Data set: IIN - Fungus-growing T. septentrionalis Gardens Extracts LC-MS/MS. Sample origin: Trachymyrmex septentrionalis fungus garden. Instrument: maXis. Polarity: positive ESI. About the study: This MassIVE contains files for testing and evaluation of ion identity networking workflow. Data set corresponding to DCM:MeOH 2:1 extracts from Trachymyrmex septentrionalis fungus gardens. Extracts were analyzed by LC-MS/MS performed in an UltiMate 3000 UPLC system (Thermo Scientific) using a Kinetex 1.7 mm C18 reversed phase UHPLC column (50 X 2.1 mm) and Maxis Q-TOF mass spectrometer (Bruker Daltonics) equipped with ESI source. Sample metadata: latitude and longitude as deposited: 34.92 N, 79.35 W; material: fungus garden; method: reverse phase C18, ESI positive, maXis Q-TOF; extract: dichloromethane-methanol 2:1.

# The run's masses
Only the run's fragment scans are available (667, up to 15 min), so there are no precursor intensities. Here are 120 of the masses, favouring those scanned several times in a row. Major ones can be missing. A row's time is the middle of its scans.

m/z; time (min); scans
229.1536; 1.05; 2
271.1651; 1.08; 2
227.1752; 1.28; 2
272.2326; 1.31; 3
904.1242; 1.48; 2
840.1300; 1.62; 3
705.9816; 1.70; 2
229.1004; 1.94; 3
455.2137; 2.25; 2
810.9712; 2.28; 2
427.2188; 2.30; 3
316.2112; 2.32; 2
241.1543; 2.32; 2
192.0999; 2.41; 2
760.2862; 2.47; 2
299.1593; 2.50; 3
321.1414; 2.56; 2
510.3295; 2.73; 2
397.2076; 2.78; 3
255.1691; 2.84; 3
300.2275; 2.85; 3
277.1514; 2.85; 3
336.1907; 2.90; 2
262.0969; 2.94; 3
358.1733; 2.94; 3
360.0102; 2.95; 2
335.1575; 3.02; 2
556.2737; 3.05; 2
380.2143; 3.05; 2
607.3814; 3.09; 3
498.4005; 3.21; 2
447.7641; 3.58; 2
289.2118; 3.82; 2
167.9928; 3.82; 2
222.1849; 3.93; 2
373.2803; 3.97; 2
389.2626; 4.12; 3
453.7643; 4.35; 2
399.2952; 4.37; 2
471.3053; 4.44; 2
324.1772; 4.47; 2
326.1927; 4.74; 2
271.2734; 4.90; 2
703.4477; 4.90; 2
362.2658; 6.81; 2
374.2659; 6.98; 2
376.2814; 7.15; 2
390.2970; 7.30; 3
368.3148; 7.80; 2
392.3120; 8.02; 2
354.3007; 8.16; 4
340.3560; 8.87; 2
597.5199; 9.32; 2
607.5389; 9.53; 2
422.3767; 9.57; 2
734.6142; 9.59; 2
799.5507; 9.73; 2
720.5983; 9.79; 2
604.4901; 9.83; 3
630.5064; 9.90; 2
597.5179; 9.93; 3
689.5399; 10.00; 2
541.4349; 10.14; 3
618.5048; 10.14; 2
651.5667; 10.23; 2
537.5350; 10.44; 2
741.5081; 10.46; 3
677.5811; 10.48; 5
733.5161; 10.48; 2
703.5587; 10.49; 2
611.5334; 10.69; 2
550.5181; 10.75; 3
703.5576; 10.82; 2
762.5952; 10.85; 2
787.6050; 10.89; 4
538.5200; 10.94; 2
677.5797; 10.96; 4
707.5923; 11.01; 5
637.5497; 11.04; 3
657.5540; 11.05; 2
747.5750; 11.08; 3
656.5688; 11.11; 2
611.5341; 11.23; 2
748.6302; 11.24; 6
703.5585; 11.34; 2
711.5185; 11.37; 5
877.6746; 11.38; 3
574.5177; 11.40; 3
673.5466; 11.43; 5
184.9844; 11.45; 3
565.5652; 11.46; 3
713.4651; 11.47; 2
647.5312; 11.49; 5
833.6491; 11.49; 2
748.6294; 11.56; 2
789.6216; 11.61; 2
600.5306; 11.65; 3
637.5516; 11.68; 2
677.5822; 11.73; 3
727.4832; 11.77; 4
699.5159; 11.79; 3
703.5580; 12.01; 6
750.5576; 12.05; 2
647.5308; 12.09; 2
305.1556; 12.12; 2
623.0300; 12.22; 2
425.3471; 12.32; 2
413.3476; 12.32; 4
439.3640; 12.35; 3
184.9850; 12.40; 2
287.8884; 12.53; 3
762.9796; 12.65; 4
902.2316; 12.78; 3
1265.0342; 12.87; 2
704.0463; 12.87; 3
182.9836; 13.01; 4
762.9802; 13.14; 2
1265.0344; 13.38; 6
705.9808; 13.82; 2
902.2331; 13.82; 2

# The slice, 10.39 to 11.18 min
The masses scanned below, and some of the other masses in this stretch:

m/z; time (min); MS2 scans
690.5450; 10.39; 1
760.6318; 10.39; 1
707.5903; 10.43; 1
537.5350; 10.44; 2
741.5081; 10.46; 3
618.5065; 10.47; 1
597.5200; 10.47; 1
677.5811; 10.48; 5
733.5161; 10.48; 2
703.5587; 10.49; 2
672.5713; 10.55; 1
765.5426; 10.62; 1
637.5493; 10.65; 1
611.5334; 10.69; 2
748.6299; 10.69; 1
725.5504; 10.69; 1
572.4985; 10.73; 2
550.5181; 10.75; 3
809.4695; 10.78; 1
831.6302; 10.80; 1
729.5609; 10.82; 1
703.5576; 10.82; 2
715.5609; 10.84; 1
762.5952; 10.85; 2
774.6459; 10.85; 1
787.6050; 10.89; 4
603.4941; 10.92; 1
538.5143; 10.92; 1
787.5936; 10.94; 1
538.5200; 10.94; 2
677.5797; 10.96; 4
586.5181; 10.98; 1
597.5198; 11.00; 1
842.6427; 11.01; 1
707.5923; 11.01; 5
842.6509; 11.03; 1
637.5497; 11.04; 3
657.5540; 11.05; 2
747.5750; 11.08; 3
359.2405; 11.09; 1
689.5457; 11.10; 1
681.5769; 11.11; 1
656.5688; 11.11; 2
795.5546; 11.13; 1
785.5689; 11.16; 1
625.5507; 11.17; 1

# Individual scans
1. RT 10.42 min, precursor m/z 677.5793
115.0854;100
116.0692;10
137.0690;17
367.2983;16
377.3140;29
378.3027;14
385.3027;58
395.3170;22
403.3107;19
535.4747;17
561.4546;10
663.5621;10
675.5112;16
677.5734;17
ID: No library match. Formula: undetermined. Small ions: 116.0692 C5H10NO2+, 115.0854 C5H11N2O+.

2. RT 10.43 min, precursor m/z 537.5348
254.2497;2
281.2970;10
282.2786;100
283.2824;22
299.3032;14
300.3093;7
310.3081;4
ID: Tentatively N-[2-(hexadecanoylamino)ethyl]hexadecanamide, CCCCCCCCCCCCCCCC(=O)NCCNC(=O)CCCCCCCCCCCCCCC or a related isomer (C34H68N2O2, [M+H]+). Confidence 0.68. Likely class: Fatty Acyls.
Peak formulas, by exact mass: 299.3032: C18H39N2O+; 282.2786: C18H36NO+; 281.2970: C18H37N2+

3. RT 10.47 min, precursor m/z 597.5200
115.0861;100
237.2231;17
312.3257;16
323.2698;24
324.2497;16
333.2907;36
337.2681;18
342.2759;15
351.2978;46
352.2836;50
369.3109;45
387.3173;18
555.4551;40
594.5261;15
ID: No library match. Tentative formulas, best first: C35H69N2O5+, score 0.21. Small ions: 115.0861 C5H11N2O+.

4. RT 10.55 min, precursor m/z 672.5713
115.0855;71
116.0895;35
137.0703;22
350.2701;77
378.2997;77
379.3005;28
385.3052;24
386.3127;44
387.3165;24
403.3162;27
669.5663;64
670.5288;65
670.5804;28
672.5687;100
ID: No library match. Formula: undetermined. Small ions: 115.0855 C5H11N2O+.

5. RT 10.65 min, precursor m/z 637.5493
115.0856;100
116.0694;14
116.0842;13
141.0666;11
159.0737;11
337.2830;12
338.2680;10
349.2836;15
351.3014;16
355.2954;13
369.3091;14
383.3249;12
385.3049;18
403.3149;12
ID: Best ion formula, uncertain: C38H73N2O5+. Confidence 0.63. Likely class: Carboxylic acids and derivatives.
Chance of each structure for C38H72N2O5 [M+H]+: CCCCCCCC=CCCCCCCCC(=O)OC(CCCCCCCC)CCCCCCC(=O)NC(CCCN)C(=O)O 19%; CCCCCCCCC=CCCCCCCCC(=O)OC(CCCCCCC)CCCCCCC(=O)NC(CCCN)C(=O)O 13%; CCCCCCC=CCCCCCCCC(=O)OC(CCCCCCCC)CCCCCCCC(=O)NC(CCCN)C(=O)O 13%; CCCCCCCCC=CCCCC(CCCCCCCC(=O)NC(CCCN)C(=O)O)OC(=O)CCCCCCCCCC 4%; other 51%
Peak formulas, by exact mass: 403.3149: C21H43N2O5+; 385.3049: C21H41N2O4+; 383.3249: C22H43N2O3+; 369.3091: C21H41N2O3+; 355.2954: C20H39N2O3+; 351.3014: C21H39N2O2+; 349.2836: C21H37N2O2+; 338.2680: C20H36NO3+; 337.2830: C20H37N2O2+; 141.0666: C6H9N2O2+; 116.0694: C5H10NO2+; 115.0856: C5H11N2O+

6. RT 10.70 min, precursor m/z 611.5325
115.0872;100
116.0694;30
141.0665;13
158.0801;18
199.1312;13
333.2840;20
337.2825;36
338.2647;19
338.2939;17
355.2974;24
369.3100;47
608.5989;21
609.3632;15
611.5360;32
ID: C36H71N2O5+; most likely C36H70N2O5 as [M+H]+. No structure assigned. Confidence 0.80. Likely class: Carboxylic acids and derivatives.
Chance of each structure for C36H70N2O5 [M+H]+: CCCCCCCCCCCCCCCC(=O)OC(CCCCCCC)CCCCCCC(=O)NC(CCCN)C(=O)O 38%; NAOrn 15:0/16:0, CCCCCCCCCCCCCCC(=O)OC(CCCCCCCC)CCCCCCC(=O)NC(CCCN)C(=O)O 10%; 5-amino-2-(9-decanoyloxyhenicosanoylamino)pentanoic acid, CCCCCCCCCCCCC(CCCCCCCC(=O)NC(CCCN)C(=O)O)OC(=O)CCCCCCCCC 5%; 5-amino-2-(9-undecanoyloxyicosanoylamino)pentanoic acid, CCCCCCCCCCCC(CCCCCCCC(=O)NC(CCCN)C(=O)O)OC(=O)CCCCCCCCCC 4%; other 43%
Peak formulas, by exact mass: 611.5360: C36H71N2O5+ (precursor); 369.3100: C21H41N2O3+; 355.2974: C20H39N2O3+; 337.2825: C20H37N2O2+; 199.1312: C11H19O3+; 158.0801: C7H12NO3+; 141.0665: C6H9N2O2+; 116.0694: C5H10NO2+; 115.0872: C5H11N2O+

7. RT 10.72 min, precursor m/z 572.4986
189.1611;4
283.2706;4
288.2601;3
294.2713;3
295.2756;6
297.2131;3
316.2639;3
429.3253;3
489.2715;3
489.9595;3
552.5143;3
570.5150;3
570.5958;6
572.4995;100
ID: The ion is C35H67NNaO3+. This ion alone may not settle the call.

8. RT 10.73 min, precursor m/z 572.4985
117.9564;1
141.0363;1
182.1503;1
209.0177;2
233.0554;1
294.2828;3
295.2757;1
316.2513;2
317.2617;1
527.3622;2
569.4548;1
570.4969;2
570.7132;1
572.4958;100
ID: The ion is C35H67NNaO3+. This ion alone may not settle the call.

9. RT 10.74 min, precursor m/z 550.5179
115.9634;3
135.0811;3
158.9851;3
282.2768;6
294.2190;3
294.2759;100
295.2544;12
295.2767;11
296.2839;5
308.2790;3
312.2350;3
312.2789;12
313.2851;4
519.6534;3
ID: The ion is C35H68NO3+. Some main peaks are unassigned, so the spectrum may be mixed.

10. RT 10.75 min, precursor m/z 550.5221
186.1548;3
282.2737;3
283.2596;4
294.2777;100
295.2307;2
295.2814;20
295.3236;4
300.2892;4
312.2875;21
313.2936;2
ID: Likely the lipid Cer 35:2;O2 (C35H67NO3, [M+H]+). Confidence 0.73.
Peak formulas, by exact mass: 312.2875: C19H38NO2+; 300.2892: C18H38NO2+; 294.2777: C19H36NO+

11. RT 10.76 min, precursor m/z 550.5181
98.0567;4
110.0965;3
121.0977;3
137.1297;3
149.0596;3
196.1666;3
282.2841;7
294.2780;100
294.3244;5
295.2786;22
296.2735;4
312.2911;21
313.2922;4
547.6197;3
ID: Likely the lipid Cer 35:2;O2 (C35H67NO3, [M+H]+). This scan alone may not settle the call. Confidence 0.70.
Peak formulas, by exact mass: 312.2911: C19H38NO2+; 294.2780: C19H36NO+

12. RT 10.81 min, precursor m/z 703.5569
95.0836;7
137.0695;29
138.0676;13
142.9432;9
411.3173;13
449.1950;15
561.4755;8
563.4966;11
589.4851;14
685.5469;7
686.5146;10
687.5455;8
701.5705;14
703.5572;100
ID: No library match. Formula: undetermined. Mass differences fit H2O to 685.5469.

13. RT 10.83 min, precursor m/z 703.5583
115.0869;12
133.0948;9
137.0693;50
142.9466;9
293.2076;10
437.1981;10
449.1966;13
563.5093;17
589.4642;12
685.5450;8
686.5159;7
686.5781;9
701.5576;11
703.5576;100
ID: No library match. Formula: undetermined. Mass differences fit H2O to 685.5450. Small ions: 115.0869 C5H11N2O+.

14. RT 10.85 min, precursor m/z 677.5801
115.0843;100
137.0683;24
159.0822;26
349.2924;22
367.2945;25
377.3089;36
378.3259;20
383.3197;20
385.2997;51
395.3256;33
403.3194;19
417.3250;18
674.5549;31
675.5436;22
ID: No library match. Formula: undetermined.

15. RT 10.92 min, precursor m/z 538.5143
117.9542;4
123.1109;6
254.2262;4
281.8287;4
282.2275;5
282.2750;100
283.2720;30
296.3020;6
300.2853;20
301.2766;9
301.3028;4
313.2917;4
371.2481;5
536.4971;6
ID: The ion is C34H68NO3+. This scan alone may not settle the call. Some main peaks are unassigned, so the spectrum may be mixed.

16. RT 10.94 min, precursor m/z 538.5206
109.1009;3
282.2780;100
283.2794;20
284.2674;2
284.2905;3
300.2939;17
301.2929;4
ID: A weak lead: Cer 34:1;O2, C34H67NO3, [M+H]+. This scan alone may not settle the call. Confidence 0.52.
Peak formulas, by exact mass: 282.2780: C18H36NO+

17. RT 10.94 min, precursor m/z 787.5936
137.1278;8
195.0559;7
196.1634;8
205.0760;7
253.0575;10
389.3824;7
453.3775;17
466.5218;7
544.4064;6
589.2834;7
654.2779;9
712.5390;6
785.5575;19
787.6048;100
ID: Best ion formula, uncertain: C43H84N2O8P+.

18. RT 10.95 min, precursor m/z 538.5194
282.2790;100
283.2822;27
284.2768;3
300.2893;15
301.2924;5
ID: C34H68NO3+; most likely C34H67NO3 as [M+H]+. No structure assigned. Confidence 0.95. Likely class: Fatty Acyls.
Chance of each structure for C34H67NO3 [M+H]+: 2-(hexadecanoylamino)ethyl hexadecanoate, CCCCCCCCCCCCCCCC(=O)NCCOC(=O)CCCCCCCCCCCCCCC 25%; N-hexadecanoyl-N-(2-hydroxyethyl)hexadecanamide, CCCCCCCCCCCCCCCC(=O)N(CCO)C(=O)CCCCCCCCCCCCCCC 6%; other 69%
Peak formulas, by exact mass: 300.2893: C18H38NO2+; 282.2790: C18H36NO+

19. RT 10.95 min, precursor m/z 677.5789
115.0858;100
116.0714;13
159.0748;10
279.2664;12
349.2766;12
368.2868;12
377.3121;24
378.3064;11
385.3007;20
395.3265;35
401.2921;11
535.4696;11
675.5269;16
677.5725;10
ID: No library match. Formula: undetermined. Small ions: 116.0714 C5H10NO2+, 115.0858 C5H11N2O+.

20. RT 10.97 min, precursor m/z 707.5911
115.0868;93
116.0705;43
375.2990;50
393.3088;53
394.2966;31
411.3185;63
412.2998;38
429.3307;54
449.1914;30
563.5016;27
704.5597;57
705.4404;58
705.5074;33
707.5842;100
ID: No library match. Formula: undetermined. Small ions: 116.0705 C5H10NO2+, 115.0868 C5H11N2O+.

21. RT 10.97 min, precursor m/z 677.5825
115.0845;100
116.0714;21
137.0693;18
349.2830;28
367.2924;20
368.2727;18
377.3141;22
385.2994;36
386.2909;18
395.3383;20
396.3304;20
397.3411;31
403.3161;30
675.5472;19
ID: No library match. Formula: undetermined. Small ions: 116.0714 C5H10NO2+.

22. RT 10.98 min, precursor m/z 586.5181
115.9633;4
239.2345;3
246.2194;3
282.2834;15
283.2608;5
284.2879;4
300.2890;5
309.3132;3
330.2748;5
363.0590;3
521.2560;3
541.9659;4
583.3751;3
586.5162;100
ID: Best ion formula, uncertain: C38H68NO3+.

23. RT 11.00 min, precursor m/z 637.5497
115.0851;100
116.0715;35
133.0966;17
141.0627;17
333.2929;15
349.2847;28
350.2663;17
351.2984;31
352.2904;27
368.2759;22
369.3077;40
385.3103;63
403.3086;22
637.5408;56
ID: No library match. Formula: undetermined. Small ions: 133.0966 C5H13N2O2+, 116.0715 C5H10NO2+.

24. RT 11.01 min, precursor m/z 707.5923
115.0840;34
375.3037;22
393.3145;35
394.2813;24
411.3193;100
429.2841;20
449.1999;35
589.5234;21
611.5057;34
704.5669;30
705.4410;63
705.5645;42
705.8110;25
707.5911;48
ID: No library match. Formula: undetermined.

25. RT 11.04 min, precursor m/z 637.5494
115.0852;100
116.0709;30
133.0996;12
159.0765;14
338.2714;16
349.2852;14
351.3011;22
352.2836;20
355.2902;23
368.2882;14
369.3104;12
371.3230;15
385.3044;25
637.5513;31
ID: Best ion formula, uncertain: C38H73N2O5+. Confidence 0.67.
Chance of each structure for C38H72N2O5 [M+H]+: CCCCCCCCC=CCCCCCCCC(=O)OC(CCCCCCC)CCCCCCC(=O)NC(CCCN)C(=O)O 14%; CCCCCCCC=CCCCCCCCC(=O)OC(CCCCCCCC)CCCCCCC(=O)NC(CCCN)C(=O)O 14%; CCCCCCC=CCCCCCCCC(=O)OC(CCCCCCCC)CCCCCCCC(=O)NC(CCCN)C(=O)O 10%; CCCCCC=CCCCCCCCC(=O)OC(CCCCCCCCC)CCCCCCCC(=O)NC(CCCN)C(=O)O 4%; CCCCCCCCC=CCCCC(CCCCCCCC(=O)NC(CCCN)C(=O)O)OC(=O)CCCCCCCCCC 3%; other 55%
Peak formulas, by exact mass: 637.5513: C38H73N2O5+ (precursor); 385.3044: C21H41N2O4+; 369.3104: C21H41N2O3+; 352.2836: C21H38NO3+; 351.3011: C21H39N2O2+; 349.2852: C21H37N2O2+; 159.0765: C6H11N2O3+; 116.0709: C5H10NO2+; 115.0852: C5H11N2O+

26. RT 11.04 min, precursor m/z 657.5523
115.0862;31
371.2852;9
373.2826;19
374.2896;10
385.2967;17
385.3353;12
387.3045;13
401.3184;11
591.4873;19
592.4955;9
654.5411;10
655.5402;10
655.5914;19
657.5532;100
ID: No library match. Formula: undetermined. Small ions: 115.0862 C5H11N2O+.

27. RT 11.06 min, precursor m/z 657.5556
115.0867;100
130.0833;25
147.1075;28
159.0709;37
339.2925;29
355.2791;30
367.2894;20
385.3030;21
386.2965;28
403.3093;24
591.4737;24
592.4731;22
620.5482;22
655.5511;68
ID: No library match. Formula: undetermined. Small ions: 115.0867 C5H11N2O+.

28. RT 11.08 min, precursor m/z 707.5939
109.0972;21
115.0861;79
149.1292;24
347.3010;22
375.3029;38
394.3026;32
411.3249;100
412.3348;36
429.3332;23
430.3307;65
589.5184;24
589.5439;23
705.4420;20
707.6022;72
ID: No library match. Formula: undetermined. Small ions: 115.0861 C5H11N2O+.

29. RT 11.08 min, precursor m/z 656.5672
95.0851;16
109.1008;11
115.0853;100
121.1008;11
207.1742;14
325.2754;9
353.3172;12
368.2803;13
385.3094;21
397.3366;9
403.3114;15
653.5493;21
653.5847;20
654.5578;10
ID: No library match. Formula: undetermined. Small ions: 115.0853 C5H11N2O+, 109.1008 C8H13+.

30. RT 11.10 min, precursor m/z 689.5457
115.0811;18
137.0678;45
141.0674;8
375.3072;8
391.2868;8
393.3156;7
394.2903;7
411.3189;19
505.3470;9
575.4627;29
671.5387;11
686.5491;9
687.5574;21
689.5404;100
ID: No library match. Formula: undetermined. Mass differences fit H2O to 671.5387.

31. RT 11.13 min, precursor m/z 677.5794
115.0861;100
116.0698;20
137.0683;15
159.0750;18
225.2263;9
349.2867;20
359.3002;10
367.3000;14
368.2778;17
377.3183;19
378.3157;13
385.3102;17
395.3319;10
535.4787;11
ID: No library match. Formula: undetermined. Small ions: 116.0698 C5H10NO2+, 115.0861 C5H11N2O+.

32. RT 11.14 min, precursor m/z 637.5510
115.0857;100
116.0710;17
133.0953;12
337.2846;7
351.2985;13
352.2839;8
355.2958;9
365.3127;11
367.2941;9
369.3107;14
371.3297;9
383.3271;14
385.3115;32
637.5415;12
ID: C38H73N2O5+; most likely C38H72N2O5 as [M+H]+. No structure assigned. Confidence 0.83. Likely class: Carboxylic acids and derivatives.
Chance of each structure for C38H72N2O5 [M+H]+: CCCCCCCC=CCCCCCCCC(=O)OC(CCCCCCCC)CCCCCCC(=O)NC(CCCN)C(=O)O 20%; CCCCCCC=CCCCCCCCC(=O)OC(CCCCCCCC)CCCCCCCC(=O)NC(CCCN)C(=O)O 14%; CCCCCCCCC=CCCCCCCCC(=O)OC(CCCCCCC)CCCCCCC(=O)NC(CCCN)C(=O)O 8%; CCCCCCCCC=CCCCC(CCCCCCCC(=O)NC(CCCN)C(=O)O)OC(=O)CCCCCCCCCC 3%; other 55%
Peak formulas, by exact mass: 383.3271: C22H43N2O3+; 371.3297: C21H43N2O3+; 369.3107: C21H41N2O3+; 367.2941: C21H39N2O3+; 355.2958: C20H39N2O3+; 352.2839: C21H38NO3+; 351.2985: C21H39N2O2+; 337.2846: C20H37N2O2+; 116.0710: C5H10NO2+; 115.0857: C5H11N2O+

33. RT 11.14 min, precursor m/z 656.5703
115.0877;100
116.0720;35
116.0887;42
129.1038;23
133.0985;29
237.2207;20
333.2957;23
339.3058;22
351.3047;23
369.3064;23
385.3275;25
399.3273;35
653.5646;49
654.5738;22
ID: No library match. Formula: undetermined. Small ions: 115.0877 C5H11N2O+.

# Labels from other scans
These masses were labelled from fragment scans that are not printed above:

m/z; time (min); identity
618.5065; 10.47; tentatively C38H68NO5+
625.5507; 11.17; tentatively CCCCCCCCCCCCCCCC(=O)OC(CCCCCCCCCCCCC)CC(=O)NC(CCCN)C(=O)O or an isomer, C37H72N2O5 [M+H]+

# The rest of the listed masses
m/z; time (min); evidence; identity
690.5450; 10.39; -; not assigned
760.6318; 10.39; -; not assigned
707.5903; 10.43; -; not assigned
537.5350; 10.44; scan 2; tentatively N-[2-(hexadecanoylamino)ethyl]hexadecanamide or an isomer, C34H68N2O2 [M+H]+, usually a lab contaminant
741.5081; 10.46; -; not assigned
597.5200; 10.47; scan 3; not assigned
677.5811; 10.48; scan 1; not assigned
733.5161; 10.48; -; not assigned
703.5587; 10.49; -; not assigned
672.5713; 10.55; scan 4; not assigned
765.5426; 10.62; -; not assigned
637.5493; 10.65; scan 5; tentatively C38H73N2O5+
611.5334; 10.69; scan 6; probably C36H70N2O5 [M+H]+
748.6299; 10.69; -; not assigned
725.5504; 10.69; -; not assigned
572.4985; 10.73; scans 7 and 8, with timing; probably [M+Na]+ of the molecule that gives 550.5181 (likely Cer 35:2;O2)
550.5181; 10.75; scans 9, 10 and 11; likely Cer 35:2;O2, C35H67NO3 [M+H]+
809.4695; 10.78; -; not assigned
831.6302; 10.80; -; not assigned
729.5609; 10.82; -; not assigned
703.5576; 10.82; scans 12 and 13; not assigned
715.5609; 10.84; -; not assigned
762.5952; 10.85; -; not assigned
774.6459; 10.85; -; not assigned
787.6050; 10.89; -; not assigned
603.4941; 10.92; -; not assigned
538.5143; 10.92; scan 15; probably C34H68NO3+ (the spectrum may be mixed)
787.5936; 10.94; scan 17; tentatively C43H84N2O8P+
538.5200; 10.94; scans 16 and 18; tentatively Cer 34:1;O2, C34H67NO3 [M+H]+
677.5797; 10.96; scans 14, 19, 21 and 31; not assigned
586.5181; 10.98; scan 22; tentatively C38H68NO3+
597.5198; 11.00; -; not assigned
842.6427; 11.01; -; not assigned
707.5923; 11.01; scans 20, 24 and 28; not assigned
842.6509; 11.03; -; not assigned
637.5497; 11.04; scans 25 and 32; probably C38H72N2O5 [M+H]+
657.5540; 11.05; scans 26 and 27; not assigned
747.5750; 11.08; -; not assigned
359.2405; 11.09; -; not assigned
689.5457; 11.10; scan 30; not assigned
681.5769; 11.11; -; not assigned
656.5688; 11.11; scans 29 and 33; not assigned
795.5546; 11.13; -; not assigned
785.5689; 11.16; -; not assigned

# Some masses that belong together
- At 10.75 min, 2 masses probably come from one molecule, likely Cer 35:2;O2 (C35H67NO3): 550.5181 [M+H]+ and 572.4985 [M+Na]+.